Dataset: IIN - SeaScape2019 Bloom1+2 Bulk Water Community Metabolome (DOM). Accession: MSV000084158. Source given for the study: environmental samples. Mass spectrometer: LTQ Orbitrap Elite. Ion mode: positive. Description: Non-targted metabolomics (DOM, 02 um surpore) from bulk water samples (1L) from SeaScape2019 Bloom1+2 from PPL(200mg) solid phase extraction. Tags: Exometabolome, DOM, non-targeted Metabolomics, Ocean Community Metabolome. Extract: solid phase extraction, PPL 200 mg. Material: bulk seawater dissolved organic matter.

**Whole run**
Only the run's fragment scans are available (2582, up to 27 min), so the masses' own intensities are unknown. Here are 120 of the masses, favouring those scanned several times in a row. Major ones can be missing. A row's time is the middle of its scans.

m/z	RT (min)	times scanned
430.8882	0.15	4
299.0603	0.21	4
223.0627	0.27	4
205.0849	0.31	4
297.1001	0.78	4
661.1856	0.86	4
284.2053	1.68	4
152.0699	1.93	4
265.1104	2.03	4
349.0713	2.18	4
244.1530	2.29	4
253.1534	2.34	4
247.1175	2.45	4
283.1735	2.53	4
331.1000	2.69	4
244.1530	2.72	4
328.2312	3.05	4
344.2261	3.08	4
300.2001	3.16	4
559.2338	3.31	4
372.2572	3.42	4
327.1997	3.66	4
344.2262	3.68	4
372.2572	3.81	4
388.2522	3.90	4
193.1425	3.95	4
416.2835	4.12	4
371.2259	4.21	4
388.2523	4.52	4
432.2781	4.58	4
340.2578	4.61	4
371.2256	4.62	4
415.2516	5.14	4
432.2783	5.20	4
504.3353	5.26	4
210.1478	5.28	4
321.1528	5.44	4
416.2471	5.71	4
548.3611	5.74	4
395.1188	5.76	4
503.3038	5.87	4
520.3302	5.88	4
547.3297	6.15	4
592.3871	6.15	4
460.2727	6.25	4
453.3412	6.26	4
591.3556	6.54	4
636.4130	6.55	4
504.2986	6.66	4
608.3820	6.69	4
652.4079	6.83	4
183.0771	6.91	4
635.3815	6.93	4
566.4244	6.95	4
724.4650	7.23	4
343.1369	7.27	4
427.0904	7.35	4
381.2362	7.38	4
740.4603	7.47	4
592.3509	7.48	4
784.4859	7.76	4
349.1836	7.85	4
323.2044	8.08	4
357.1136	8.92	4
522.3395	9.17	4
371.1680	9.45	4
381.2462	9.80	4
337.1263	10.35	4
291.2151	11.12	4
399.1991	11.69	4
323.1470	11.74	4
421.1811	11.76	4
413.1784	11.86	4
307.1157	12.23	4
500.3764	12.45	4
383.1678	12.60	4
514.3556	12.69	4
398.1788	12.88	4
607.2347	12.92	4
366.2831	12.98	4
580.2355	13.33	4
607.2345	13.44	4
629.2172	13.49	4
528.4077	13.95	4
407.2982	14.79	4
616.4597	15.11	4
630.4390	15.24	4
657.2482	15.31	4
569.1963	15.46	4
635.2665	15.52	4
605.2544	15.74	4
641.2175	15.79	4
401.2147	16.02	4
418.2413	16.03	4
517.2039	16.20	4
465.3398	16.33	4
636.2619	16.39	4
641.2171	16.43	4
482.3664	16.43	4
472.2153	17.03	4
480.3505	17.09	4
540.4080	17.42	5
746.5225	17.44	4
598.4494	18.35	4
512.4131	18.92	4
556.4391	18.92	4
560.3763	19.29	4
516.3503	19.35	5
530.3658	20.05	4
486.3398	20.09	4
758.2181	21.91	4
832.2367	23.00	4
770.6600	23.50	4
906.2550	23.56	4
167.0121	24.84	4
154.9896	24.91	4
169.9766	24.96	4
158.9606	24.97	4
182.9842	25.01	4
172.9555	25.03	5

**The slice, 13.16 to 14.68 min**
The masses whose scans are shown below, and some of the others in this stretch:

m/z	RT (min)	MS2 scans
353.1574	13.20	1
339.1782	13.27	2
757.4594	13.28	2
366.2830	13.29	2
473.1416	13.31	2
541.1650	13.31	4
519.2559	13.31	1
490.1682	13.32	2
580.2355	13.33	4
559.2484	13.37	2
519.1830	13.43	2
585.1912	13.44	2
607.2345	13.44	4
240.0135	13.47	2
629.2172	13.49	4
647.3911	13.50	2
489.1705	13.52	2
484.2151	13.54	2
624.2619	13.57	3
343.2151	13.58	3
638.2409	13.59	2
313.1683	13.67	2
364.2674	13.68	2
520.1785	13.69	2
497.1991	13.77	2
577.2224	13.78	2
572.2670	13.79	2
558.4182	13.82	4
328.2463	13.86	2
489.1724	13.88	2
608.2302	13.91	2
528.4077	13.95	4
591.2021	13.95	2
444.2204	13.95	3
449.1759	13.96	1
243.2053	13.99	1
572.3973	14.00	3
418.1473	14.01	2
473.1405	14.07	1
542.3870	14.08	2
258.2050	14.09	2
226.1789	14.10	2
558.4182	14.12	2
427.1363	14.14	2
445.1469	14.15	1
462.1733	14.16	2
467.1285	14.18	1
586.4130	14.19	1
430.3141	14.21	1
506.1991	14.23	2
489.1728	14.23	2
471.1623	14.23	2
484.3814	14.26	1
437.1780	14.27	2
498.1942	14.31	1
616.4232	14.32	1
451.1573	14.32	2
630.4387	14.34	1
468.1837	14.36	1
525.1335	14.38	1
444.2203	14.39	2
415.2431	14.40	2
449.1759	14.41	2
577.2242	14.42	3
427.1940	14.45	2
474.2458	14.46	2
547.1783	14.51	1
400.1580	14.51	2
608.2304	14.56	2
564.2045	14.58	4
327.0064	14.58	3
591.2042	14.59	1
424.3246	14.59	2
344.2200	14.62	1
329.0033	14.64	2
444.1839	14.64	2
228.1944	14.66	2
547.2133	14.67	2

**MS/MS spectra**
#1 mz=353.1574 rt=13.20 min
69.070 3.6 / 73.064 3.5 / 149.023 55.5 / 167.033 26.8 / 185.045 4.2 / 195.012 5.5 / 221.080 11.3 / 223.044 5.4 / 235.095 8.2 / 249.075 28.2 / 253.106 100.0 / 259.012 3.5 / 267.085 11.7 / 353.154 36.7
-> Ion C18H25O7+, likely [M+H]+ of C18H24O7; structure open.
Peak formulas, by exact mass: m/z 149.023 C8H5O3+; m/z 167.033 C8H7O4+; m/z 185.045 C8H9O5+; m/z 221.080 C12H13O4+; m/z 235.095 C13H15O4+; m/z 249.075 C13H13O5+; m/z 253.106 C13H17O5+; m/z 267.085 C13H15O6+; m/z 353.154 precursor

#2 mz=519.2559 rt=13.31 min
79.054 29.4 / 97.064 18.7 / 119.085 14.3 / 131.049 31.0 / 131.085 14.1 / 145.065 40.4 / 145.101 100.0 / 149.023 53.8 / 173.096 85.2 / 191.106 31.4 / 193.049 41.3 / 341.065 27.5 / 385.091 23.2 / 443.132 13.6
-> Best ion formula, uncertain: C28H39O9+. Another ion of the same compound would help confirm this.
Peak formulas, by exact mass: m/z 79.054 C6H7+; m/z 97.064 C6H9O+; m/z 119.085 C9H11+; m/z 131.049 C9H7O+; m/z 131.085 C10H11+; m/z 145.065 C10H9O+; m/z 145.101 C11H13+; m/z 149.023 C8H5O3+; m/z 173.096 C12H13O+; m/z 191.106 C12H15O2+; m/z 193.049 C10H9O4+

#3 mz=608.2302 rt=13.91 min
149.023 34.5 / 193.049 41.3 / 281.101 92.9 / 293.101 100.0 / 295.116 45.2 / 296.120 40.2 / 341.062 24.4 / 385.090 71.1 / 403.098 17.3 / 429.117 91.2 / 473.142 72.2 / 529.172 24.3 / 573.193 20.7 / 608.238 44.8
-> Ion C29H38NO13+, likely [M+NH4]+ of C29H34O13; structure open.
Peak formulas, by exact mass: m/z 149.023 C8H5O3+; m/z 193.049 C10H9O4+; m/z 281.101 C14H17O6+; m/z 293.101 C15H17O6+; m/z 295.116 C15H19O6+; m/z 385.090 C20H17O8+; m/z 429.117 C22H21O9+; m/z 473.142 C24H25O10+; m/z 573.193 C29H33O12+; m/z 608.238 precursor

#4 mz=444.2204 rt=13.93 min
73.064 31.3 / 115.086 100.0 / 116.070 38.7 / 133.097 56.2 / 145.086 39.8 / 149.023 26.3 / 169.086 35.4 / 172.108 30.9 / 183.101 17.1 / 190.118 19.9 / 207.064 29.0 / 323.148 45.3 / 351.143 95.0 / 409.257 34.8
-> Fragments with one fitting formula: 172.108 C7H14N3O2+, 169.086 C9H13O3+, 145.086 C7H13O3+, 133.097 C5H13N2O2+, 116.070 C5H10NO2+, 115.086 C5H11N2O+, 73.064 C4H9O+.

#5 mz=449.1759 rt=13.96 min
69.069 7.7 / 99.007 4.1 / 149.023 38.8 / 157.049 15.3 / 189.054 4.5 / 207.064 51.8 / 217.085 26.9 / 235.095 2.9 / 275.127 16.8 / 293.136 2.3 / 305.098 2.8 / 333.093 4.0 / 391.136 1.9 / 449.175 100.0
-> Tentative formulas, best first: C27H29O4S+ 0.40; C21H30NaO9+ 0.14. Fragments with one fitting formula: 157.049 C7H9O4+, 99.007 C4H3O3+, 69.069 C5H9+.

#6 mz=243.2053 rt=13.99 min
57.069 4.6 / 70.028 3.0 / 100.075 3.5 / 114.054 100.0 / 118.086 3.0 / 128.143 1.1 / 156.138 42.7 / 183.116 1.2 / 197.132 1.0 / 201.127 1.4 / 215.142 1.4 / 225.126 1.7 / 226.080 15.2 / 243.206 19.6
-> [M+H]+ of C13H26N2O2; best candidate, uncertain: N,N-dibutylmorpholine-4-carboxamide, CCCCN(CCCC)C(=O)N1CCOCC1.
Chance of each structure for C13H26N2O2 [M+H]+: N,N-dibutylmorpholine-4-carboxamide, CCCCN(CCCC)C(=O)N1CCOCC1 0.52; none of these 0.48
Peak formulas, by exact mass: m/z 57.069 C4H9+; m/z 114.054 C5H8NO2+; m/z 156.138 C9H18NO+; m/z 243.206 precursor

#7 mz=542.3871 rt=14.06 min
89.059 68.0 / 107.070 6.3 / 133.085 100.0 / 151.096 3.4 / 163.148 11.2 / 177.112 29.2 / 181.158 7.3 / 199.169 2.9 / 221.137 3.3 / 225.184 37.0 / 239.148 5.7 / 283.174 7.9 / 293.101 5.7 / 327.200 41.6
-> Ion C26H56NO10+, likely [M+NH4]+ of C26H52O10; structure open.
Peak formulas, by exact mass: m/z 89.059 C4H9O2+; m/z 107.070 C4H11O3+; m/z 133.085 C6H13O3+; m/z 163.148 C12H19+; m/z 177.112 C8H17O4+; m/z 181.158 C12H21O+; m/z 225.184 C14H25O2+; m/z 239.148 C10H23O6+; m/z 283.174 C12H27O7+; m/z 327.200 C14H31O8+

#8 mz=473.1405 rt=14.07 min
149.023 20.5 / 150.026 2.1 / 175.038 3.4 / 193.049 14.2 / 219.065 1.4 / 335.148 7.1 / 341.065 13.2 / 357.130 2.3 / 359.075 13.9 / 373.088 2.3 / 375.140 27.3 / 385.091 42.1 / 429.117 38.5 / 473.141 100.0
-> Tentatively O=C1OCCOCCOC(=O)c2cccc(c2)C(=O)OCCOCCOC(=O)c2cccc1c2 or a related isomer (C24H24O10, [M+H]+).
Peak formulas, by exact mass: m/z 149.023 C8H5O3+; m/z 175.038 C10H7O3+; m/z 193.049 C10H9O4+; m/z 341.065 C18H13O7+; m/z 359.075 C18H15O8+; m/z 385.091 C20H17O8+; m/z 429.117 C22H21O9+; m/z 473.141 precursor

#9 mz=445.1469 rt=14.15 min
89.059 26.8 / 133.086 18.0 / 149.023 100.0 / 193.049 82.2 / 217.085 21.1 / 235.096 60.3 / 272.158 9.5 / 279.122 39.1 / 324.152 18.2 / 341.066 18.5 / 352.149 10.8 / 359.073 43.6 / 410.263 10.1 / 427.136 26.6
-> Ion C23H25O9+, likely [M+H]+ of C23H24O9; structure open.
Peak formulas, by exact mass: m/z 89.059 C4H9O2+; m/z 133.086 C6H13O3+; m/z 149.023 C8H5O3+; m/z 193.049 C10H9O4+; m/z 217.085 C13H13O3+; m/z 235.096 C13H15O4+; m/z 279.122 C15H19O5+; m/z 427.136 C23H23O8+

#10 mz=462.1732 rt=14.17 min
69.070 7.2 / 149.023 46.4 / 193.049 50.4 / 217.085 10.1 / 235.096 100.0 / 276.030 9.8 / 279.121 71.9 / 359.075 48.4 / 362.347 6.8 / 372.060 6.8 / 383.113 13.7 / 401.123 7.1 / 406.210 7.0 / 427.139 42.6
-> Elutes with scan 9, and the two masses fit one molecule, C23H24O9, as [M+H]+ there and [M+NH4]+ here. The ion is then C23H28NO9+.
Peak formulas, by exact mass: m/z 69.070 C5H9+; m/z 149.023 C8H5O3+; m/z 193.049 C10H9O4+; m/z 217.085 C13H13O3+; m/z 235.096 C13H15O4+; m/z 279.121 C15H19O5+; m/z 359.075 C18H15O8+; m/z 427.139 C23H23O8+

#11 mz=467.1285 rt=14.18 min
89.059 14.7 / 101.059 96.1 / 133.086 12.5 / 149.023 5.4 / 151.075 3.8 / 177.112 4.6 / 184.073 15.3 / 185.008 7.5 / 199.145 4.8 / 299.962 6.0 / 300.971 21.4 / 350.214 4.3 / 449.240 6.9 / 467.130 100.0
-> Comes out with scan 9, and the two masses fit one molecule, C23H24O9, as [M+H]+ there and [M+Na]+ here. So this ion is probably C23H24NaO9+.
Peak formulas, by exact mass: m/z 89.059 C4H9O2+; m/z 101.059 C5H9O2+; m/z 133.086 C6H13O3+; m/z 149.023 C8H5O3+; m/z 177.112 C8H17O4+; m/z 185.008 C7H5O6+; m/z 467.130 precursor

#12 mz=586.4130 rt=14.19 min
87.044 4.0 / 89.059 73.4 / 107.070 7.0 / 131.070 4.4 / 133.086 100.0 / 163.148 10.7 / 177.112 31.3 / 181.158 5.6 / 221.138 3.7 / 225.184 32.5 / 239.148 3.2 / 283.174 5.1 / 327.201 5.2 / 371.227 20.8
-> Ion C28H60NO11+, likely [M+NH4]+ of C28H56O11; structure open.
Peak formulas, by exact mass: m/z 87.044 C4H7O2+; m/z 89.059 C4H9O2+; m/z 107.070 C4H11O3+; m/z 131.070 C6H11O3+; m/z 133.086 C6H13O3+; m/z 163.148 C12H19+; m/z 177.112 C8H17O4+; m/z 181.158 C12H21O+; m/z 225.184 C14H25O2+; m/z 283.174 C12H27O7+; m/z 327.201 C14H31O8+; m/z 371.227 C16H35O9+

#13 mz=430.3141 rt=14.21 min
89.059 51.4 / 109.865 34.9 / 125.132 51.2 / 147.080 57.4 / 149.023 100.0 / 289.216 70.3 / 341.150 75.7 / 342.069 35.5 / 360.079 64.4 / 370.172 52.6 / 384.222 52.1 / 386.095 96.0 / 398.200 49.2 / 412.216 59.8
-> Best ion formula, uncertain: C23H44NO6+.

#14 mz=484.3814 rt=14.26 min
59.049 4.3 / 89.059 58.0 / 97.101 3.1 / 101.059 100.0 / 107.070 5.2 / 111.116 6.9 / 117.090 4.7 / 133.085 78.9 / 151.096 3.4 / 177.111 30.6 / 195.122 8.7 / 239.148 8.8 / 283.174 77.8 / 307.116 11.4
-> Ion C24H54NO8+, likely [M+NH4]+ of C24H50O8; structure open.
Chance of each structure for C24H50O8 [M+NH4]+: OCCCCCCCCCCCCOCCOCCOCCOCCOCCOCCO 0.26; CCCCCCCCCCC(O)COCCOCCOCCOCCOCCOCCO 0.06; none of these 0.68
Peak formulas, by exact mass: m/z 59.049 C3H7O+; m/z 89.059 C4H9O2+; m/z 101.059 C5H9O2+; m/z 107.070 C4H11O3+; m/z 111.116 C8H15+; m/z 117.090 C6H13O2+; m/z 133.085 C6H13O3+; m/z 177.111 C8H17O4+; m/z 195.122 C8H19O5+; m/z 239.148 C10H23O6+; m/z 283.174 C12H27O7+

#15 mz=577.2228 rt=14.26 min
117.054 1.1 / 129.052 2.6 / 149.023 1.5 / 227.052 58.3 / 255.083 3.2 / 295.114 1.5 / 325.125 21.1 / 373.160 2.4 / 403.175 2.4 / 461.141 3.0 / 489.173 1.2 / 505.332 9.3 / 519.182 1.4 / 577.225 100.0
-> Ion C27H38NaO12+, likely [M+Na]+ of C27H38O12; structure open.
Peak formulas, by exact mass: m/z 129.052 C4H10NaO3+; m/z 227.052 C8H12NaO6+; m/z 255.083 C10H16NaO6+; m/z 325.125 C14H22NaO7+; m/z 373.160 C19H26NaO6+; m/z 403.175 C22H27O7+; m/z 461.141 C21H26NaO10+; m/z 577.225 precursor

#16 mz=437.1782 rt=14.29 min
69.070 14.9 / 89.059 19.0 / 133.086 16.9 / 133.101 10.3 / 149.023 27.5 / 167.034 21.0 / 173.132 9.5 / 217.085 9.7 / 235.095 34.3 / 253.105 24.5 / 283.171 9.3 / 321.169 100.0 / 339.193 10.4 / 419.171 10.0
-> Best ion formula, uncertain: C22H29O9+. This scan alone may not settle the call.
Peak formulas, by exact mass: m/z 69.070 C5H9+; m/z 89.059 C4H9O2+; m/z 133.086 C6H13O3+; m/z 133.101 C10H13+; m/z 149.023 C8H5O3+; m/z 167.034 C8H7O4+; m/z 173.132 C13H17+; m/z 217.085 C13H13O3+; m/z 235.095 C13H15O4+; m/z 321.169 C18H25O5+

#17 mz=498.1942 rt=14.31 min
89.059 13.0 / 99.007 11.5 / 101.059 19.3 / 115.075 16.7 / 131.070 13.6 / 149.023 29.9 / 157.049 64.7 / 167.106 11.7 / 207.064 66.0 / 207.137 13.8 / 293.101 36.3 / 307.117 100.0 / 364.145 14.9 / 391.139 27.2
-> Ion C23H32NO11+, likely [M+NH4]+ of C23H28O11; structure open.
Peak formulas, by exact mass: m/z 89.059 C4H9O2+; m/z 99.007 C4H3O3+; m/z 101.059 C5H9O2+; m/z 115.075 C6H11O2+; m/z 131.070 C6H11O3+; m/z 149.023 C8H5O3+; m/z 157.049 C7H9O4+; m/z 167.106 C10H15O2+; m/z 207.064 C11H11O4+; m/z 207.137 C13H19O2+; m/z 293.101 C15H17O6+; m/z 307.117 C16H19O6+; m/z 391.139 C20H23O8+

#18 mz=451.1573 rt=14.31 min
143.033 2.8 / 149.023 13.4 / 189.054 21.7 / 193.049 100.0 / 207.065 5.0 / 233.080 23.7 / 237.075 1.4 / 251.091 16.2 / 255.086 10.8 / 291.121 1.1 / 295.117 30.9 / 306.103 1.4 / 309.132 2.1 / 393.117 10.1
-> Best ion formula, uncertain: C22H27O10+.
Peak formulas, by exact mass: m/z 149.023 C8H5O3+; m/z 189.054 C11H9O3+; m/z 193.049 C10H9O4+; m/z 207.065 C11H11O4+; m/z 233.080 C13H13O4+; m/z 251.091 C13H15O5+; m/z 255.086 C12H15O6+; m/z 295.117 C15H19O6+; m/z 393.117 C19H21O9+

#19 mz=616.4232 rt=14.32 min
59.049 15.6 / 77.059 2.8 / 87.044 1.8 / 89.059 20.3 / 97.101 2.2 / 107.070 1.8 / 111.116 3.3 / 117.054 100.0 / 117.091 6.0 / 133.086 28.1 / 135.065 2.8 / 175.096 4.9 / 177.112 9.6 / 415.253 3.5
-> Ion C29H62NO12+, likely [M+NH4]+ of C29H58O12; structure open. Class: Carboxylic acids and derivatives. This scan alone may not settle the call.
Chance of each structure for C29H58O12 [M+NH4]+: CCCCCCCCOCCOCCOCCOCCOCCOCCOCCOCCOCCOCC(=O)OC 0.39; none of these 0.61
Peak formulas, by exact mass: m/z 59.049 C3H7O+; m/z 89.059 C4H9O2+; m/z 117.054 C5H9O3+; m/z 117.091 C6H13O2+; m/z 133.086 C6H13O3+; m/z 175.096 C8H15O4+; m/z 177.112 C8H17O4+

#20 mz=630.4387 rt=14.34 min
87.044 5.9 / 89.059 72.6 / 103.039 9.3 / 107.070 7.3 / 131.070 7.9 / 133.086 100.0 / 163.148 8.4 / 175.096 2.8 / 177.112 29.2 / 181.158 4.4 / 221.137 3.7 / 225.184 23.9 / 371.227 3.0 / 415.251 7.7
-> Tentatively CCCCCCCCCC(=O)OCCOCCOCCOCCOCCOCCOCCOCCOCCOCCO or a related isomer (C30H60O12, [M+NH4]+).
Peak formulas, by exact mass: m/z 87.044 C4H7O2+; m/z 89.059 C4H9O2+; m/z 103.039 C4H7O3+; m/z 107.070 C4H11O3+; m/z 131.070 C6H11O3+; m/z 133.086 C6H13O3+; m/z 163.148 C12H19+; m/z 177.112 C8H17O4+; m/z 181.158 C12H21O+; m/z 225.184 C14H25O2+; m/z 415.251 C18H39O10+

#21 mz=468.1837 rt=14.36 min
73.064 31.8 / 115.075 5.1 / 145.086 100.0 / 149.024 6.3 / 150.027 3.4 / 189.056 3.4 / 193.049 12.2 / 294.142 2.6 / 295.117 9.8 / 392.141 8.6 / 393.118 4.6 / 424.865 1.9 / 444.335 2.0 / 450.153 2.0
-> Best ion formula, uncertain: C22H30NO10+. Another ion of the same compound would help confirm this.
Peak formulas, by exact mass: m/z 73.064 C4H9O+; m/z 115.075 C6H11O2+; m/z 145.086 C7H13O3+; m/z 193.049 C10H9O4+; m/z 295.117 C15H19O6+; m/z 393.118 C19H21O9+

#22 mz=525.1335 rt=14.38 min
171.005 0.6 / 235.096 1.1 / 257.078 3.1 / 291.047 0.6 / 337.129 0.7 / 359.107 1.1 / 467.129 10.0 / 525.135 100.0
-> Appears at about the same time as scan 17, and together they fit one molecule, C23H28O11, as [M+NH4]+ there and [M+2Na-H]+ here. From this scan alone: Ion C25H26NaO11+, likely [M+Na]+ of C25H26O11; structure open.
Peak formulas, by exact mass: m/z 235.096 C13H15O4+; m/z 257.078 C13H14NaO4+; m/z 291.047 C12H12NaO7+; m/z 467.129 C23H24NaO9+; m/z 525.135 precursor

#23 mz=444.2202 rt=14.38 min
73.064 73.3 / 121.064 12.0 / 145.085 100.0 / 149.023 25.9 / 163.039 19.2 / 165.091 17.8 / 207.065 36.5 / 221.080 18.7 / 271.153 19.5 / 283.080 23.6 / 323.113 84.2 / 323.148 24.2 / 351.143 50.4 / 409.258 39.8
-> Ion C21H34NO9+, likely [M+NH4]+ of C21H30O9; structure open.
Peak formulas, by exact mass: m/z 73.064 C4H9O+; m/z 121.064 C8H9O+; m/z 145.085 C7H13O3+; m/z 149.023 C8H5O3+; m/z 163.039 C9H7O3+; m/z 165.091 C10H13O2+; m/z 207.065 C11H11O4+; m/z 221.080 C12H13O4+; m/z 271.153 C14H23O5+; m/z 283.080 C13H15O7+; m/z 323.148 C17H23O6+; m/z 351.143 C18H23O7+

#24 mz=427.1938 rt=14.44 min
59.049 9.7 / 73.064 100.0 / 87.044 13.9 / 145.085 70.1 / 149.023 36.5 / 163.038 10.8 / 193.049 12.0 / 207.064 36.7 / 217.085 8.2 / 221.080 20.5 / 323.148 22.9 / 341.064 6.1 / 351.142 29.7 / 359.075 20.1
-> Elutes with scan 23, and together they fit one molecule, C21H30O9, as [M+NH4]+ there and [M+H]+ here. That would make the ion C21H31O9+.
Peak formulas, by exact mass: m/z 59.049 C3H7O+; m/z 73.064 C4H9O+; m/z 87.044 C4H7O2+; m/z 145.085 C7H13O3+; m/z 149.023 C8H5O3+; m/z 163.038 C9H7O3+; m/z 193.049 C10H9O4+; m/z 207.064 C11H11O4+; m/z 217.085 C13H13O3+; m/z 221.080 C12H13O4+; m/z 323.148 C17H23O6+; m/z 351.142 C18H23O7+

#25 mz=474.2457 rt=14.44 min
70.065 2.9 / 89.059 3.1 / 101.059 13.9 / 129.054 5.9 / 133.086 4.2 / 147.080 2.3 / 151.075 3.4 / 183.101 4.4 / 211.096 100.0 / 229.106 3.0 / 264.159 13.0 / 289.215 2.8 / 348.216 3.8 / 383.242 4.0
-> Tentative formulas, best first: C26H36NO7+ 0.84. If C26H36NO7+: peaks explained: 264.159 C15H22NO3+, 211.096 C11H15O4+, 183.101 C10H15O3+, 129.054 C6H9O3+, 101.059 C5H9O2+.

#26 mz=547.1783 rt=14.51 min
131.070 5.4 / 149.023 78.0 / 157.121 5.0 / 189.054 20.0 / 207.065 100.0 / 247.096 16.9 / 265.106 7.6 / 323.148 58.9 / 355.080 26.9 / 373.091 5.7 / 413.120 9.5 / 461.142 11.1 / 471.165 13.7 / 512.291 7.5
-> Best ion formula, uncertain: C27H31O12+.
Peak formulas, by exact mass: m/z 131.070 C6H11O3+; m/z 149.023 C8H5O3+; m/z 157.121 C9H17O2+; m/z 189.054 C11H9O3+; m/z 207.065 C11H11O4+; m/z 247.096 C14H15O4+; m/z 265.106 C14H17O5+; m/z 323.148 C17H23O6+; m/z 355.080 C19H15O7+; m/z 373.091 C19H17O8+; m/z 413.120 C22H21O8+; m/z 461.142 C23H25O10+; m/z 471.165 C25H27O9+

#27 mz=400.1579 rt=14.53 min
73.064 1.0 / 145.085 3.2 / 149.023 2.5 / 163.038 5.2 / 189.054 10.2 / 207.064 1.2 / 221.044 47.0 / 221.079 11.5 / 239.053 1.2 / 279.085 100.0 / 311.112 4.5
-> Ion C18H26NO9+, likely [M+NH4]+ of C18H22O9; structure open.
Peak formulas, by exact mass: m/z 163.038 C9H7O3+; m/z 189.054 C11H9O3+; m/z 221.044 C11H9O5+; m/z 221.079 C12H13O4+; m/z 279.085 C14H15O6+; m/z 311.112 C15H19O7+

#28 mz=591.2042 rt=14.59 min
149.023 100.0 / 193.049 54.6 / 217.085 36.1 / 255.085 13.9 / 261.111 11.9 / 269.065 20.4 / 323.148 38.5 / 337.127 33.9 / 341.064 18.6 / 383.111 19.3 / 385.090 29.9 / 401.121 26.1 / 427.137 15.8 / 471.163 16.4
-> Ion formula C29H35O13+; adduct and structure open.
Peak formulas, by exact mass: m/z 149.023 C8H5O3+; m/z 193.049 C10H9O4+; m/z 217.085 C13H13O3+; m/z 255.085 C12H15O6+; m/z 261.111 C15H17O4+; m/z 269.065 C12H13O7+; m/z 323.148 C17H23O6+; m/z 337.127 C17H21O7+; m/z 341.064 C18H13O7+; m/z 383.111 C21H19O7+; m/z 385.090 C20H17O8+; m/z 401.121 C21H21O8+; m/z 427.137 C23H23O8+; m/z 471.163 C25H27O9+

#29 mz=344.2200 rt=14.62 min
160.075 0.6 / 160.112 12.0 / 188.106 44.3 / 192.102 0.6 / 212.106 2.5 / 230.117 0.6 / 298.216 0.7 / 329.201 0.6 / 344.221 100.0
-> Ion C21H30NO3+, likely [M+H]+ of C21H29NO3; structure open.
Peak formulas, by exact mass: m/z 160.112 C11H14N+; m/z 188.106 C12H14NO+; m/z 212.106 C14H14NO+; m/z 344.221 precursor

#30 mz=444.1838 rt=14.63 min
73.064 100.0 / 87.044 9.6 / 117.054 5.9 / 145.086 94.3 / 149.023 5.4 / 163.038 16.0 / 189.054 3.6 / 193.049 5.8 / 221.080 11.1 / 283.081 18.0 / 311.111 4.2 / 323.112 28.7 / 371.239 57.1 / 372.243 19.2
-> Ion C20H30NO10+, likely [M+NH4]+ of C20H26O10; structure open.
Peak formulas, by exact mass: m/z 73.064 C4H9O+; m/z 87.044 C4H7O2+; m/z 117.054 C5H9O3+; m/z 145.086 C7H13O3+; m/z 149.023 C8H5O3+; m/z 163.038 C9H7O3+; m/z 193.049 C10H9O4+; m/z 221.080 C12H13O4+; m/z 283.081 C13H15O7+; m/z 311.111 C15H19O7+; m/z 323.112 C16H19O7+

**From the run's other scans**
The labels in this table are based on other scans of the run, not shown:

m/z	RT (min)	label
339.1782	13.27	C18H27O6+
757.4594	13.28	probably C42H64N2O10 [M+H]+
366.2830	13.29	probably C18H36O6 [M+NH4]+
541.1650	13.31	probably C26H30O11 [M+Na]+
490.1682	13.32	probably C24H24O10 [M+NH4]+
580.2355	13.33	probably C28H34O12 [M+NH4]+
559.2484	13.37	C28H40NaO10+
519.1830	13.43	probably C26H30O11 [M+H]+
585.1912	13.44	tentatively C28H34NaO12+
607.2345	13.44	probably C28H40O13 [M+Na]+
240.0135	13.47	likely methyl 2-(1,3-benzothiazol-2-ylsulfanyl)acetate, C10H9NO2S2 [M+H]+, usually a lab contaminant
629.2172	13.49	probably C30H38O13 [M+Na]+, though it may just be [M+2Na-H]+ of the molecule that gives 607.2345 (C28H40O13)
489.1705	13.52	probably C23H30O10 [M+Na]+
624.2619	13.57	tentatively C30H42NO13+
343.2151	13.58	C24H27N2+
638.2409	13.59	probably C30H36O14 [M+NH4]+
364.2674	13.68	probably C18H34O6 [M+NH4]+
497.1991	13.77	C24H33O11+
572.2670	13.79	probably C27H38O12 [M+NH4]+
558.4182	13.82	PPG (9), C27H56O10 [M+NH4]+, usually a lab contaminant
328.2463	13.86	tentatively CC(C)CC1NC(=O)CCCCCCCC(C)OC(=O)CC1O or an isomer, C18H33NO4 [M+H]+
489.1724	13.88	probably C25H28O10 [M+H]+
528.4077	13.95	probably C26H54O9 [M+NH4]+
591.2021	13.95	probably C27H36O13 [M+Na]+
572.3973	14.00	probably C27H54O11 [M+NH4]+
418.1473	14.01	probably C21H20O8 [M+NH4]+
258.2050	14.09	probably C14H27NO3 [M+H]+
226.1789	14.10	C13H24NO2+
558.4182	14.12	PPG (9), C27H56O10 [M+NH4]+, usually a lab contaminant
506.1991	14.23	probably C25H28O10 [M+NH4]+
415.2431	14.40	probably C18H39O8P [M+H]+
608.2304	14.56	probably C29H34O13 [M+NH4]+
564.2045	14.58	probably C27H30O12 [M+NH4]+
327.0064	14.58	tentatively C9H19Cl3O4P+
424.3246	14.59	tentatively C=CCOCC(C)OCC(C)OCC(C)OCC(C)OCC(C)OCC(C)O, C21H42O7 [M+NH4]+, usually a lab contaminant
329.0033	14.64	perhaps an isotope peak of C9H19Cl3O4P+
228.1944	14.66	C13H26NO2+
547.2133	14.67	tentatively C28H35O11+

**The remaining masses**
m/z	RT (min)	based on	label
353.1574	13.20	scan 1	probably C18H24O7 [M+H]+
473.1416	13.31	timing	probably [M+H]+ of the molecule that gives 490.1682 (C24H24O10)
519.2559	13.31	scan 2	tentatively C28H39O9+
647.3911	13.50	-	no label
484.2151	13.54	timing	probably [M+NH4]+ of the molecule that gives 489.1705 (C23H30O10)
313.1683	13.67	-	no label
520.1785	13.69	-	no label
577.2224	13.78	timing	probably [M+Na]+ of the molecule that gives 572.2670 (C27H38O12)
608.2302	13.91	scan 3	probably C29H34O13 [M+NH4]+
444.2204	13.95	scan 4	no label
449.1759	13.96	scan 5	no label
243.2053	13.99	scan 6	tentatively N,N-dibutylmorpholine-4-carboxamide, C13H26N2O2 [M+H]+, usually a lab contaminant
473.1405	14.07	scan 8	tentatively O=C1OCCOCCOC(=O)c2cccc(c2)C(=O)OCCOCCOC(=O)c2cccc1c2 or an isomer, C24H24O10 [M+H]+, usually a lab contaminant
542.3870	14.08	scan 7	probably C26H52O10 [M+NH4]+
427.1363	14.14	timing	probably [M+H-H2O]+ of the molecule that gives 445.1469 (C23H24O9)
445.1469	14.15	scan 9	probably C23H24O9 [M+H]+
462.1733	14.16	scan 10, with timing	probably [M+NH4]+ of the molecule that gives 445.1469 (C23H24O9)
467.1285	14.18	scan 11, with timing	probably [M+Na]+ of the molecule that gives 445.1469 (C23H24O9)
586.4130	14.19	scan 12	probably C28H56O11 [M+NH4]+
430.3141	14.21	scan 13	tentatively C23H44NO6+
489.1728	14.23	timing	probably [M+H]+ of the molecule that gives 506.1991 (C25H28O10)
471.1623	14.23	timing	probably [M+H-H2O]+ of the molecule that gives 506.1991 (C25H28O10)
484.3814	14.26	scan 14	probably C24H50O8 [M+NH4]+
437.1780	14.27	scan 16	tentatively C22H29O9+
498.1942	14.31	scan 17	probably C23H28O11 [M+NH4]+
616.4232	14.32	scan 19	probably C29H58O12 [M+NH4]+
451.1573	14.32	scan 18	tentatively C22H27O10+
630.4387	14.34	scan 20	tentatively CCCCCCCCCC(=O)OCCOCCOCCOCCOCCOCCOCCOCCOCCOCCO or an isomer, C30H60O12 [M+NH4]+, usually a lab contaminant
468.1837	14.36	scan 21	tentatively C22H30NO10+
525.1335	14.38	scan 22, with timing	probably C25H26O11 [M+Na]+, though it may just be [M+2Na-H]+ of the molecule that gives 498.1942 (C23H28O11)
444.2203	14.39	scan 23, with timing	probably [M+NH4]+ of the molecule that gives 427.1940 (C21H30O9)
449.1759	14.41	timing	probably [M+Na]+ of the molecule that gives 427.1940 (C21H30O9)
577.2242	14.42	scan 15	probably C27H38O12 [M+Na]+
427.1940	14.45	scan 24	probably C21H30O9 [M+H]+
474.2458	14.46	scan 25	no label
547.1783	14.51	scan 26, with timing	probably [M+H]+ of the molecule that gives 564.2045 (C27H30O12)
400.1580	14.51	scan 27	probably C18H22O9 [M+NH4]+
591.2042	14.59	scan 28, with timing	probably [M+H]+ of the molecule that gives 608.2304 (C29H34O13)
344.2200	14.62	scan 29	probably C21H29NO3 [M+H]+
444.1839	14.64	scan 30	probably C20H26O10 [M+NH4]+

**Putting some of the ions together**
- At 13.32 min, 2 masses probably come from one molecule, C24H24O10: 490.1682 [M+NH4]+ and 473.1416 [M+H]+.
- At 13.52 min, 2 masses probably come from one molecule, C23H30O10: 489.1705 [M+Na]+ and 484.2151 [M+NH4]+.
- At 13.79 min, 2 masses probably come from one molecule, C27H38O12: 572.2670 [M+NH4]+ and 577.2224 [M+Na]+.
- At 14.15 min, 4 masses probably come from one molecule, C23H24O9: 445.1469 [M+H]+, 467.1285 [M+Na]+, 462.1733 [M+NH4]+ and 427.1363 [M+H-H2O]+.
- At 14.23 min, 3 masses probably come from one molecule, C25H28O10: 506.1991 [M+NH4]+, 489.1728 [M+H]+ and 471.1623 [M+H-H2O]+.
- At 14.45 min, 3 masses probably come from one molecule, C21H30O9: 427.1940 [M+H]+, 449.1759 [M+Na]+ and 444.2203 [M+NH4]+.
- At 14.56 min, 2 masses probably come from one molecule, C29H34O13: 608.2304 [M+NH4]+ and 591.2042 [M+H]+.
- At 14.58 min, 2 masses probably come from one molecule, C27H30O12: 564.2045 [M+NH4]+ and 547.1783 [M+H]+.